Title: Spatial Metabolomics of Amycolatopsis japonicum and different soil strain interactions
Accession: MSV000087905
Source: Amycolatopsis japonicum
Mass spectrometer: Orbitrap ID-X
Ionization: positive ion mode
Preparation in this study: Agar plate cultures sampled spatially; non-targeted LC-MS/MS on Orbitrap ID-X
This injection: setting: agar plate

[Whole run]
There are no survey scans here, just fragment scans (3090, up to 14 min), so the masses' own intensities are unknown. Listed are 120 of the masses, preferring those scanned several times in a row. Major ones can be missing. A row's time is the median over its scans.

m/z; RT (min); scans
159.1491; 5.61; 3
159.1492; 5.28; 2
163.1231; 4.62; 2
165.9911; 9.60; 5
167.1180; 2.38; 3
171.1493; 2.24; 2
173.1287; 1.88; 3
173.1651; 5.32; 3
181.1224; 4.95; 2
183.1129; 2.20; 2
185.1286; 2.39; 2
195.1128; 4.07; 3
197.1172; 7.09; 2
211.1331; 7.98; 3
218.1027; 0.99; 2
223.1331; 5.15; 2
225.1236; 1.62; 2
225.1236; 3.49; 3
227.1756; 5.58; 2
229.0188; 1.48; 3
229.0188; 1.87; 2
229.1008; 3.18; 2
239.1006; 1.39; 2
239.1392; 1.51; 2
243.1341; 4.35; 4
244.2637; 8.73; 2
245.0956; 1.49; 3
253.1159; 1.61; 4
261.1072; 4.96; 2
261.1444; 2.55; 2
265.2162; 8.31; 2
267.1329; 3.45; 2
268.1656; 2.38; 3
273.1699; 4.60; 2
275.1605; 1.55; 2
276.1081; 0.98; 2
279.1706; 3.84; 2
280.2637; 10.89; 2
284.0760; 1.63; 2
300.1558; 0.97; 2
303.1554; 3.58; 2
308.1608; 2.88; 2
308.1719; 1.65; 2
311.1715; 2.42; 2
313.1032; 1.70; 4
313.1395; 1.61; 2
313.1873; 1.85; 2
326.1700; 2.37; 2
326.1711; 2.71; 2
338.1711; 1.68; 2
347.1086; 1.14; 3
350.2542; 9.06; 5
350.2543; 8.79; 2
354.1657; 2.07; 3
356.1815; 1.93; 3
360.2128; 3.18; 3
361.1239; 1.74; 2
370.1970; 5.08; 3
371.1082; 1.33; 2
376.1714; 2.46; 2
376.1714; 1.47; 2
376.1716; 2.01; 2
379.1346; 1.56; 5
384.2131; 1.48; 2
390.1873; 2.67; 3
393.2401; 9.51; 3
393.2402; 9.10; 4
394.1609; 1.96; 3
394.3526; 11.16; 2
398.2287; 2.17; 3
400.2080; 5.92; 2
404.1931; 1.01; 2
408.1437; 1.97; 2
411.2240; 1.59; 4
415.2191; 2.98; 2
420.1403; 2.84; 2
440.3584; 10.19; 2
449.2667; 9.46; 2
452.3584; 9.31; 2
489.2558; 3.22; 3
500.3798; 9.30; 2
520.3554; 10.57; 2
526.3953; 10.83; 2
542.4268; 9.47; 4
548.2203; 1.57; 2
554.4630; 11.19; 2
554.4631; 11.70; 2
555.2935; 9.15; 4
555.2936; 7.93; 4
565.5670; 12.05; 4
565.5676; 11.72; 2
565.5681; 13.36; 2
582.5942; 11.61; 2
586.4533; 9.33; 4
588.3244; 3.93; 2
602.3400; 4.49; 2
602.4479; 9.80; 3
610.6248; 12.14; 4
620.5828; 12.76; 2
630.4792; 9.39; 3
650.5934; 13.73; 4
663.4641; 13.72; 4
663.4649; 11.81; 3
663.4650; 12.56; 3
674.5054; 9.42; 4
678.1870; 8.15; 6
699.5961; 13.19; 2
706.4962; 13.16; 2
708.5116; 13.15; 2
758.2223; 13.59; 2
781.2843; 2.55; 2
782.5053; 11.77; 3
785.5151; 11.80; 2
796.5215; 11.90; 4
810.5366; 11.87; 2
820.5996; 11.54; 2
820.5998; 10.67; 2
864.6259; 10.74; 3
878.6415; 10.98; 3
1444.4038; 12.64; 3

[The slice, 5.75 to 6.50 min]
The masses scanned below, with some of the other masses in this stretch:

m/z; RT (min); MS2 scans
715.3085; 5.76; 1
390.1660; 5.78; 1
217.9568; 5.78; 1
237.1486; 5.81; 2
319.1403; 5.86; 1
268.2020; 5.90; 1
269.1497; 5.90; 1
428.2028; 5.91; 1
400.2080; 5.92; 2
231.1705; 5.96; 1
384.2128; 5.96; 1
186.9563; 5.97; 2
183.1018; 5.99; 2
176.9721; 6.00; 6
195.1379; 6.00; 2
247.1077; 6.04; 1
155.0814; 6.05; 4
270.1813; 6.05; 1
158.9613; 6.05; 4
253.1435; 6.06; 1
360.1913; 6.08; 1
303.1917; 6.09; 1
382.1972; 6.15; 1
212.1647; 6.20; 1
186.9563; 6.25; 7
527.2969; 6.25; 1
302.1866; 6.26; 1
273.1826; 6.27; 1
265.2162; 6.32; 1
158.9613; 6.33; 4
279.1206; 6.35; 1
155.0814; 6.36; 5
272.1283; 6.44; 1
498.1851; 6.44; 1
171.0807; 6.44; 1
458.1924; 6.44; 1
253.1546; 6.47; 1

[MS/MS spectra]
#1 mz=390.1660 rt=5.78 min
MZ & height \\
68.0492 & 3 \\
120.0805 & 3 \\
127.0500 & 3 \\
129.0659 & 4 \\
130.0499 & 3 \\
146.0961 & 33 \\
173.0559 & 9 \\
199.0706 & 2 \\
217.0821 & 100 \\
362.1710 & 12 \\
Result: Best ion formula, uncertain: C19H24N3O6+.
Fragment ions:
362.1710 C18H24N3O5+ loss of CO
217.0821 C8H13N2O5+
173.0559 C6H9N2O4+
146.0961 C10H12N+

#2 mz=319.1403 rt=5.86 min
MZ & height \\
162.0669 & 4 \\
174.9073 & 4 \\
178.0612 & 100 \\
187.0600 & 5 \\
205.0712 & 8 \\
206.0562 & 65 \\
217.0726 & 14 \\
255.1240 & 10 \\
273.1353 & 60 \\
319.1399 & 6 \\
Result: C15H19N4O4+; most likely C15H18N4O4 as [M+H]+. No structure assigned. Likely class: Carboxylic acids and derivatives.
Structure candidates for C15H18N4O4 [M+H]+, most likely first:
CCC(C)C(NC(=O)c1ccc2nc(C)[nH]c(=O)c2n1)C(=O)O (in silico), p=15%
none of these, p=85%
Fragment ions:
319.1399 C15H19N4O4+ precursor
273.1353 C14H17N4O2+ loss of CH2O2
255.1240 C14H15N4O+ loss of CH2O2 + H2O
217.0726 C10H9N4O2+
206.0562 C9H8N3O3+
205.0712 C9H9N4O2+
178.0612 C8H8N3O2+
162.0669 C8H8N3O+

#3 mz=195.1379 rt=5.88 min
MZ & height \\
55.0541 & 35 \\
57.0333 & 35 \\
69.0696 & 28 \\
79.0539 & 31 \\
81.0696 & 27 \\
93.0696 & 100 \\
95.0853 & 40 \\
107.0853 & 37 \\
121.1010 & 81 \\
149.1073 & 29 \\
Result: The ion is best explained as C12H19O2+.
Fragment ions:
121.1010 C9H13+ loss of C3H6O2
107.0853 C8H11+ loss of C4H8O2
95.0853 C7H11+
93.0696 C7H9+
81.0696 C6H9+
79.0539 C6H7+
69.0696 C5H9+
57.0333 C3H5O+
55.0541 C4H7+

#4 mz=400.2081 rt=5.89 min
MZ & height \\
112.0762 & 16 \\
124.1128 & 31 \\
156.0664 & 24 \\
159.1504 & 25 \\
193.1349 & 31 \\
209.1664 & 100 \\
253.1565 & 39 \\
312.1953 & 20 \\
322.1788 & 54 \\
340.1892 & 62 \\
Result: No confident formula. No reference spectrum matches.

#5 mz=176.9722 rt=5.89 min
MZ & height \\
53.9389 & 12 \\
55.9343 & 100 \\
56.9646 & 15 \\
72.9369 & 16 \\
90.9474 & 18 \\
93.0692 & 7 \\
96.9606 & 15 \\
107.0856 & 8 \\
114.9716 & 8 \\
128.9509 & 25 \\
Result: Reads as inorganic or metal-containing ion.

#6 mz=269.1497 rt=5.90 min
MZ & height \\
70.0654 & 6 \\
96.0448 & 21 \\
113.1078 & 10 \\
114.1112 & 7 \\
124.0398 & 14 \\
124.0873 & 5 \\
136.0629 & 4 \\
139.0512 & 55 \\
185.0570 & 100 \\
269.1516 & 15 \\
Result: Fragments with one fitting formula: 96.0448 C5H6NO+, 70.0654 C4H8N+. No confident formula. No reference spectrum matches.

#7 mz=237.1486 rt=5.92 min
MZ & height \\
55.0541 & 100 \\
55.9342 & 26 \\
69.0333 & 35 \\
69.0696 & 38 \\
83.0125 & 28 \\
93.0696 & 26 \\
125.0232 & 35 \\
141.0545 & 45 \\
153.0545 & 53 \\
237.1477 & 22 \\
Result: Ion formula C14H21O3+; adduct and structure open.
Fragment ions:
237.1477 C14H21O3+ precursor
153.0545 C8H9O3+ loss of C6H12
141.0545 C7H9O3+ loss of C7H12
125.0232 C6H5O3+
93.0696 C7H9+
83.0125 C4H3O2+
69.0696 C5H9+
69.0333 C4H5O+
55.0541 C4H7+

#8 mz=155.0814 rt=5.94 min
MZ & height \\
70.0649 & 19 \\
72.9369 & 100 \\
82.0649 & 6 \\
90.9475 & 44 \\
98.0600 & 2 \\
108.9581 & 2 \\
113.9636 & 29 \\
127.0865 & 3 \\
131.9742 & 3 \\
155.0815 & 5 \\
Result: Best ion formula, uncertain: C7H11N2O2+. Some main peaks are unassigned, so the spectrum may be mixed.

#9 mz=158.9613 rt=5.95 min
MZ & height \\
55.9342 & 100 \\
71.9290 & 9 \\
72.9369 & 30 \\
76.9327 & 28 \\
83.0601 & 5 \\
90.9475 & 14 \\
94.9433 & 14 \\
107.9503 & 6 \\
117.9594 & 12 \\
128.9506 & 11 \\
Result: Reads as salt cluster ion.

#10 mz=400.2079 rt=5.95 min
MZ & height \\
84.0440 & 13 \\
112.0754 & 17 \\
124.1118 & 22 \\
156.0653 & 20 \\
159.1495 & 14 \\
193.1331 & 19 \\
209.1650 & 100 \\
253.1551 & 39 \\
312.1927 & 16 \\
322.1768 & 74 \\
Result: Fragments with one fitting formula: 159.1495 C8H19N2O+, 156.0653 C7H10NO3+, 124.1118 C8H14N+, 112.0754 C6H10NO+, 84.0440 C4H6NO+. Ranked ion formulas (unconfirmed): C18H30N3O7+ 0.45. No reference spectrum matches.

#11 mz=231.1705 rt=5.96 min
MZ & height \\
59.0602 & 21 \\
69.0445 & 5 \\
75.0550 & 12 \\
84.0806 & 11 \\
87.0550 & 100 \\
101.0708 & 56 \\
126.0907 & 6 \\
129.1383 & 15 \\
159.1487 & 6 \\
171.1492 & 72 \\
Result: C11H23N2O3+; most likely C11H22N2O3 as [M+H]+. No structure assigned. Likely class: Carboxylic acids and derivatives.
Fragment ions:
171.1492 C9H19N2O+ loss of C2H4O2
159.1487 C8H19N2O+ loss of C3H4O2
129.1383 C7H17N2+
126.0907 C7H12NO+
101.0708 C4H9N2O+
87.0550 C3H7N2O+
84.0806 C5H10N+
75.0550 C2H7N2O+
69.0445 C3H5N2+
59.0602 C2H7N2+

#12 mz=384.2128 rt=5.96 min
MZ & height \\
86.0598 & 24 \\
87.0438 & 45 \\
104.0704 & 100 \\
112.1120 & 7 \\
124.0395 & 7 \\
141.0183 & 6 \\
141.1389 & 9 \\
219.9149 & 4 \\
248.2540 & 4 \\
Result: Ranked ion formulas (unconfirmed): C18H30N3O6+ 0.76. If right, neutral C18H29N3O6, [M+H]+. Under C18H30N3O6+: fragments: 141.1389 C8H17N2+, 141.0183 C6H5O4+, 124.0395 C6H6NO2+, 112.1120 C7H14N+, 104.0704 C4H10NO2+, 87.0438 C4H7O2+, 86.0598 C4H8NO+. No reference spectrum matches.

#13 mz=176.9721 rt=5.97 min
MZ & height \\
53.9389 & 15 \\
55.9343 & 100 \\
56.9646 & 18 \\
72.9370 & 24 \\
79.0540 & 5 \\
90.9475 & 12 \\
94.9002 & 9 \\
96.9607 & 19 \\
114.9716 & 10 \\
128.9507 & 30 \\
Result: Reads as inorganic or metal-containing ion.

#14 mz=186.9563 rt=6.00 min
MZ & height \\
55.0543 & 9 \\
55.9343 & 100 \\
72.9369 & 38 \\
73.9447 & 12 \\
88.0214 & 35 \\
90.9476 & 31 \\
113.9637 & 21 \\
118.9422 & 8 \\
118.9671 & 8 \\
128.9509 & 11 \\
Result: Reads as inorganic or metal-containing ion.

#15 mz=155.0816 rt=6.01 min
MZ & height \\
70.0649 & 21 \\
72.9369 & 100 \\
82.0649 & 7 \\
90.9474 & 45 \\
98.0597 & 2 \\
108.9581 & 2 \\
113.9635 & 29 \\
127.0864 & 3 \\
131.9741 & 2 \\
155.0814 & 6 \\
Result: Best ion formula, uncertain: C7H11N2O2+. Some main peaks are unassigned, so the spectrum may be mixed.

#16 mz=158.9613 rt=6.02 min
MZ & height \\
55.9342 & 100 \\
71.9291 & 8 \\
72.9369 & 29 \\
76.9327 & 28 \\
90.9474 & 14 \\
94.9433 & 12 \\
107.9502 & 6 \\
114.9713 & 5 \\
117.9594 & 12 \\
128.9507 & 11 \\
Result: Reads as salt cluster ion.

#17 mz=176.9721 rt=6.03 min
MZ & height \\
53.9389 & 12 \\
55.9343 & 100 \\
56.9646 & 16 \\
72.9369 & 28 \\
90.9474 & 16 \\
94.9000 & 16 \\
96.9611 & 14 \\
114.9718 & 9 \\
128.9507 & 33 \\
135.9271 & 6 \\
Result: Reads as inorganic or metal-containing ion.

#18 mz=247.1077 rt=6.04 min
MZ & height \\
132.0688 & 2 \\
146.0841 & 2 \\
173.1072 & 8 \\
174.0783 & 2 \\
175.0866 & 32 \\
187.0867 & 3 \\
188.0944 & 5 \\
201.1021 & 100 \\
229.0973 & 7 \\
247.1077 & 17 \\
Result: C13H15N2O3+; most likely C13H14N2O3 as [M+H]+. No structure assigned.
Structure candidates for C13H14N2O3 [M+H]+, most likely first:
Cc1nc2cccc(OC(C)C(=O)O)c2nc1C (in silico), p=6%
2-[(6-methoxyquinolin-8-yl)amino]propanoic acid, COc1cc(NC(C)C(=O)O)c2ncccc2c1, p=4%
none of these, p=90%
Fragment ions:
247.1077 C13H15N2O3+ precursor
229.0973 C13H13N2O2+ loss of H2O
201.1021 C12H13N2O+ loss of CH2O2
175.0866 C10H11N2O+ loss of C3H4O2
173.1072 C11H13N2+ loss of C2H2O3

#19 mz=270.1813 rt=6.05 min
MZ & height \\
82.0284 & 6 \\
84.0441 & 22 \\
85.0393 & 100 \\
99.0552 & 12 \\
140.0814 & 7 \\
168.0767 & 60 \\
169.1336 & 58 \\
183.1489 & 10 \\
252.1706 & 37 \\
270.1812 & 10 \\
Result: C13H24N3O3+; most likely C13H23N3O3 as [M+H]+. No structure assigned.
Fragment ions:
270.1812 C13H24N3O3+ precursor
252.1706 C13H22N3O2+ loss of H2O
183.1489 C10H19N2O+ loss of C3H5NO2
169.1336 C9H17N2O+
168.0767 C7H10N3O2+
140.0814 C6H10N3O+
99.0552 C4H7N2O+
85.0393 C3H5N2O+
84.0441 C4H6NO+
82.0284 C4H4NO+

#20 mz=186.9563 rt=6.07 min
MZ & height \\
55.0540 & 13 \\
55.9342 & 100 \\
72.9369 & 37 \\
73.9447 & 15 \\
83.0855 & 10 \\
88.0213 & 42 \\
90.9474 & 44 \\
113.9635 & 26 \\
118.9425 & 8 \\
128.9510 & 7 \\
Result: Reads as inorganic or metal-containing ion.

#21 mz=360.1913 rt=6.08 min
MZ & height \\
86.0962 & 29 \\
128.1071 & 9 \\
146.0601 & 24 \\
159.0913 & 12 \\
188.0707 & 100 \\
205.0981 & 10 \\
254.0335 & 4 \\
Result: C19H26N3O4+; most likely C19H25N3O4 as [M+H]+. No structure assigned. Likely class: Carboxylic acids and derivatives.
Fragment ions:
188.0707 C11H10NO2+
159.0913 C10H11N2+
146.0601 C9H8NO+
128.1071 C7H14NO+
86.0962 C5H12N+

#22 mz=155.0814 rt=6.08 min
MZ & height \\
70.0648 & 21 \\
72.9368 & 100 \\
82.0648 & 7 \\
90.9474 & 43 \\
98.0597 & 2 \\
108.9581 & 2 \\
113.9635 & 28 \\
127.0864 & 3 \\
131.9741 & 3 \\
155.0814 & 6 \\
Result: Best ion formula, uncertain: C7H11N2O2+. Some main peaks are unassigned, so the spectrum may be mixed.

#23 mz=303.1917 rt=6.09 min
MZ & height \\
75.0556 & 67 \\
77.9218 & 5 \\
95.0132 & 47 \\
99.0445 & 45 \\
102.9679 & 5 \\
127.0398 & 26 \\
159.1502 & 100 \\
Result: Best ion formula, uncertain: C14H27N2O5+.
Fragment ions:
127.0398 C6H7O3+
99.0445 C5H7O2+
95.0132 C5H3O2+
75.0556 C2H7N2O+

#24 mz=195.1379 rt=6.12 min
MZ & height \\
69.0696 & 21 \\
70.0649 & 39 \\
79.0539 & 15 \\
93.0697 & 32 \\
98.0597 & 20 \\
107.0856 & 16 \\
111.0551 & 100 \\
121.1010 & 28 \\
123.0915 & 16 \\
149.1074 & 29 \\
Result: Fragments with one fitting formula: 149.1074 C9H13N2+, 123.0915 C7H11N2+, 121.1010 C9H13+, 107.0856 C8H11+, 93.0697 C7H9+, 79.0539 C6H7+, 69.0696 C5H9+. No confident formula. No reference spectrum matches.

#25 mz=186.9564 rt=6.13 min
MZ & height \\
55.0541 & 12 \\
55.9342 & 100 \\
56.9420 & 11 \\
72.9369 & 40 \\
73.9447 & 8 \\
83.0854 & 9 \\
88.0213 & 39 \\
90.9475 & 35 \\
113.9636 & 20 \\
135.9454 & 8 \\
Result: Reads as inorganic or metal-containing ion.

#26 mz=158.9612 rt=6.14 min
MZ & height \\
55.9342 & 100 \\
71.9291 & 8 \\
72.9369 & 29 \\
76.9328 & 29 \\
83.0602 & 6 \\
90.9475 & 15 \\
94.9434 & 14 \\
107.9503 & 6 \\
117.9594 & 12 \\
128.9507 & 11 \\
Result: Reads as inorganic or metal-containing ion.

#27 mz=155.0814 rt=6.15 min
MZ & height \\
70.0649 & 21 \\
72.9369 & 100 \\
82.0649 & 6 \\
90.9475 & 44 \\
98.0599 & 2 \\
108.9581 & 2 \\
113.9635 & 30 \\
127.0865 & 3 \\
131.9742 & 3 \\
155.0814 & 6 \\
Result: Best ion formula, uncertain: C7H11N2O2+. Some main peaks are unassigned, so the spectrum may be mixed.

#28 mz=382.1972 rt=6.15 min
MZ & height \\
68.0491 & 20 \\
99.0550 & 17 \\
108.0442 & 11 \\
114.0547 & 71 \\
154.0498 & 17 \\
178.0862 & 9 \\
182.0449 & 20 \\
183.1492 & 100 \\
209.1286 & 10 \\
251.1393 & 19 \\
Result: Best formula C18H27N3O6 as [M+H]+; not identified further.
Fragment ions:
251.1393 C13H19N2O3+
209.1286 C11H17N2O2+
183.1492 C10H19N2O+
182.0449 C8H8NO4+
178.0862 C10H12NO2+
154.0498 C7H8NO3+
114.0547 C5H8NO2+
108.0442 C6H6NO+
99.0550 C4H7N2O+
68.0491 C4H6N+

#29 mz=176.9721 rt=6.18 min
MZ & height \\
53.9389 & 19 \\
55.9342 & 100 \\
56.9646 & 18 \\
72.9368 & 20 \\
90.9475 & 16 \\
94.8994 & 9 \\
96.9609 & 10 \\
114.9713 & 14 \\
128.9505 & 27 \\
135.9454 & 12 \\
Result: Reads as inorganic or metal-containing ion.

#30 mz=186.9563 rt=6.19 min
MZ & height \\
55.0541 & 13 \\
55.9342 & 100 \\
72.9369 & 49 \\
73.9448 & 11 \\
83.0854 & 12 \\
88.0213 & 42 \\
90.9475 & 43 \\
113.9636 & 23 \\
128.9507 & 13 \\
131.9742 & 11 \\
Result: Reads as inorganic or metal-containing ion.

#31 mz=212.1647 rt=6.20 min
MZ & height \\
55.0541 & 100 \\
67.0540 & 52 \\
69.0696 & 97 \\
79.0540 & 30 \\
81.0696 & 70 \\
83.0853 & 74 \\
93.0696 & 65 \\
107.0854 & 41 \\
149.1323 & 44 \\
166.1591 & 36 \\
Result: Ion formula C12H22NO2+; adduct and structure open.
Structure candidates, most likely first:
12-amino-12-oxododecanoic acid, NC(=O)CCCCCCCCCCC(=O)O as [M+H-H2O]+ (in silico), p=6%
azacyclotridecane-2,13-dione, O=C1CCCCCCCCCCC(=O)N1 as [M+H]+, p=6%
none of these, p=88%
Fragment ions:
166.1591 C11H20N+ loss of CH2O2
149.1323 C11H17+ loss of CH5NO2
107.0854 C8H11+
93.0696 C7H9+
83.0853 C6H11+
81.0696 C6H9+
79.0540 C6H7+
69.0696 C5H9+
67.0540 C5H7+
55.0541 C4H7+

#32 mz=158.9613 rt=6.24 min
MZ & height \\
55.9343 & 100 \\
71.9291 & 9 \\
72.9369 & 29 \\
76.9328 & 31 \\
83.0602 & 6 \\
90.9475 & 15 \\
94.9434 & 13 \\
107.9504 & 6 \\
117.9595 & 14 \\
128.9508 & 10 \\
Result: Reads as salt cluster ion.

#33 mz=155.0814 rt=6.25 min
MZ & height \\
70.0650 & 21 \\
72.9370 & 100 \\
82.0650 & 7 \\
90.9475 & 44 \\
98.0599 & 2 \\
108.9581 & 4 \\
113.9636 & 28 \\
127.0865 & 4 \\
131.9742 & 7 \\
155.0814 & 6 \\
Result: Best ion formula, uncertain: C7H11N2O2+. Some main peaks are unassigned, so the spectrum may be mixed.

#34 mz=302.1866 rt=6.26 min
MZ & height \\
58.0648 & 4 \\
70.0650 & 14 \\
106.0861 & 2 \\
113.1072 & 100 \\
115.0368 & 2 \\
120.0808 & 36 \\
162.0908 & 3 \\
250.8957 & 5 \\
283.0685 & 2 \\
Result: C17H24N3O2+; most likely C17H23N3O2 as [M+H]+. No structure assigned. Likely class: Carboxylic acids and derivatives.
Fragment ions:
120.0808 C8H10N+
113.1072 C6H13N2+
70.0650 C4H8N+
58.0648 C3H8N+

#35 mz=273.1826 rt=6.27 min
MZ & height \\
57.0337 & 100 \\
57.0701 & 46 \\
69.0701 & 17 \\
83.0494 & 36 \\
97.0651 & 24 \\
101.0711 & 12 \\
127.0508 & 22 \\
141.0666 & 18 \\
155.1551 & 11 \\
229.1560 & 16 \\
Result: Best ion formula, uncertain: C16H26NaO2+. This ion alone may not settle the call.
Fragment ions:
229.1560 C14H22NaO+ loss of C2H4O
97.0651 C6H9O+
83.0494 C5H7O+
69.0701 C5H9+
57.0701 C4H9+
57.0337 C3H5O+

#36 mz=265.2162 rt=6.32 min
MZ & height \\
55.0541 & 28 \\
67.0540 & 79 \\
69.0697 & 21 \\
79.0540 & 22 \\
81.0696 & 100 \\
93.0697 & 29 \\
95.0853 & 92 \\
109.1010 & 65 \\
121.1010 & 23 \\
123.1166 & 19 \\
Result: Ion formula C17H29O2+; adduct and structure open. Likely class: Fatty Acyls.
Fragment ions:
123.1166 C9H15+
121.1010 C9H13+
109.1010 C8H13+
95.0853 C7H11+
93.0697 C7H9+
81.0696 C6H9+
79.0540 C6H7+
69.0697 C5H9+
67.0540 C5H7+
55.0541 C4H7+

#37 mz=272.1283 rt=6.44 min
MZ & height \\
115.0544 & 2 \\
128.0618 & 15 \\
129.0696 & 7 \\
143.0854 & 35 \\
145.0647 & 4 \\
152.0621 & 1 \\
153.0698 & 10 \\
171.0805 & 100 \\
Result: Ion formula C16H18NO3+; adduct and structure open.
Fragment ions:
171.0805 C12H11O+
153.0698 C12H9+
143.0854 C11H11+
129.0696 C10H9+
128.0618 C10H8+•

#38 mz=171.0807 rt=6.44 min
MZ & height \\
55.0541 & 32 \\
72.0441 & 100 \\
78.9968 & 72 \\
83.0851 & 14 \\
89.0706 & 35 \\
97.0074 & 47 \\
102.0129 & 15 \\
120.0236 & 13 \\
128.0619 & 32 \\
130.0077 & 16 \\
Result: No confident formula. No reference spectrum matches.

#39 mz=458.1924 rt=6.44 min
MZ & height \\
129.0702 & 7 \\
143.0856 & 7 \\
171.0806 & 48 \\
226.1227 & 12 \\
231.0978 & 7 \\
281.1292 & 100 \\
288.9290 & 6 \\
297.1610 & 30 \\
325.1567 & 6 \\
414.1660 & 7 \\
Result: Fragments with one fitting formula: 143.0856 C11H11+, 129.0702 C10H9+. Ranked ion formulas (unconfirmed): C21H33NO8P+ 0.11. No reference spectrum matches.

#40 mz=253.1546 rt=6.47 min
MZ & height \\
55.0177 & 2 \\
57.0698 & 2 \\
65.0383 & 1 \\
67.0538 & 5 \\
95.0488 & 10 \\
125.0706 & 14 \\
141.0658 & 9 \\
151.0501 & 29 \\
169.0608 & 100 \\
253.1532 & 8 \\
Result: C13H21N2O3+; most likely C13H20N2O3 as [M+H]+. No structure assigned.
Fragment ions:
253.1532 C13H21N2O3+ precursor
169.0608 C7H9N2O3+ loss of C6H12
151.0501 C7H7N2O2+
141.0658 C6H9N2O2+
125.0706 C6H9N2O+
95.0488 C6H7O+
67.0538 C5H7+

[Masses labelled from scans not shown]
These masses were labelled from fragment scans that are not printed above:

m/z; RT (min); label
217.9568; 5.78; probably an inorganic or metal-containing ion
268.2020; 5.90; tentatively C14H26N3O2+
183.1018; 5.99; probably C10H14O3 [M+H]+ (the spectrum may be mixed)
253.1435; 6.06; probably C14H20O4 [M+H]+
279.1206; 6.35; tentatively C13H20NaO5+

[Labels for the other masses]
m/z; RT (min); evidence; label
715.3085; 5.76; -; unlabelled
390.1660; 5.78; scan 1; tentatively C19H24N3O6+
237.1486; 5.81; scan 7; C14H21O3+
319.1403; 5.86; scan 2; probably C15H18N4O4 [M+H]+
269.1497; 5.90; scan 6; unlabelled
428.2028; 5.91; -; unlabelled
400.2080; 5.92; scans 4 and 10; unlabelled
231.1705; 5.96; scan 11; probably C11H22N2O3 [M+H]+
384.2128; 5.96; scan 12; unlabelled
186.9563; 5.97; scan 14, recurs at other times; probably an inorganic or metal-containing ion (perhaps background, or a peak's tail)
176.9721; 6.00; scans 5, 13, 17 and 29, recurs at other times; probably an inorganic or metal-containing ion (perhaps background, or a peak's tail)
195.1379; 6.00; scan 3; C12H19O2+
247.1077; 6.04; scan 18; probably C13H14N2O3 [M+H]+
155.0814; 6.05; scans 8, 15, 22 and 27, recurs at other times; tentatively C7H11N2O2+ (the spectrum may be mixed) (perhaps background, or a peak's tail)
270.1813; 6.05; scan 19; probably C13H23N3O3 [M+H]+
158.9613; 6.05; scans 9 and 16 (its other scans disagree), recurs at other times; probably a salt cluster ion (perhaps background, or a peak's tail)
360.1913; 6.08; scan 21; probably C19H25N3O4 [M+H]+
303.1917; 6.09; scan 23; tentatively C14H27N2O5+
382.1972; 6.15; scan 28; probably C18H27N3O6 [M+H]+
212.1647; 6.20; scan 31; C12H22NO2+
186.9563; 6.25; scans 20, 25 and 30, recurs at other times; probably an inorganic or metal-containing ion (perhaps background, or a peak's tail)
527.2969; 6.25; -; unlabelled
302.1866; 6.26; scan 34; probably C17H23N3O2 [M+H]+
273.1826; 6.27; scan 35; tentatively C16H26NaO2+
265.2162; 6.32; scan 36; C17H29O2+
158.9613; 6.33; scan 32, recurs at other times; probably a salt cluster ion (perhaps background, or a peak's tail)
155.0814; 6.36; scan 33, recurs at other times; tentatively C7H11N2O2+ (the spectrum may be mixed) (perhaps background, or a peak's tail)
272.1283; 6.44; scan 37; C16H18NO3+
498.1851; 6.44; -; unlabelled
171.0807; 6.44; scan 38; unlabelled
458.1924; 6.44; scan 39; unlabelled
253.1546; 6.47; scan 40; probably C13H20N2O3 [M+H]+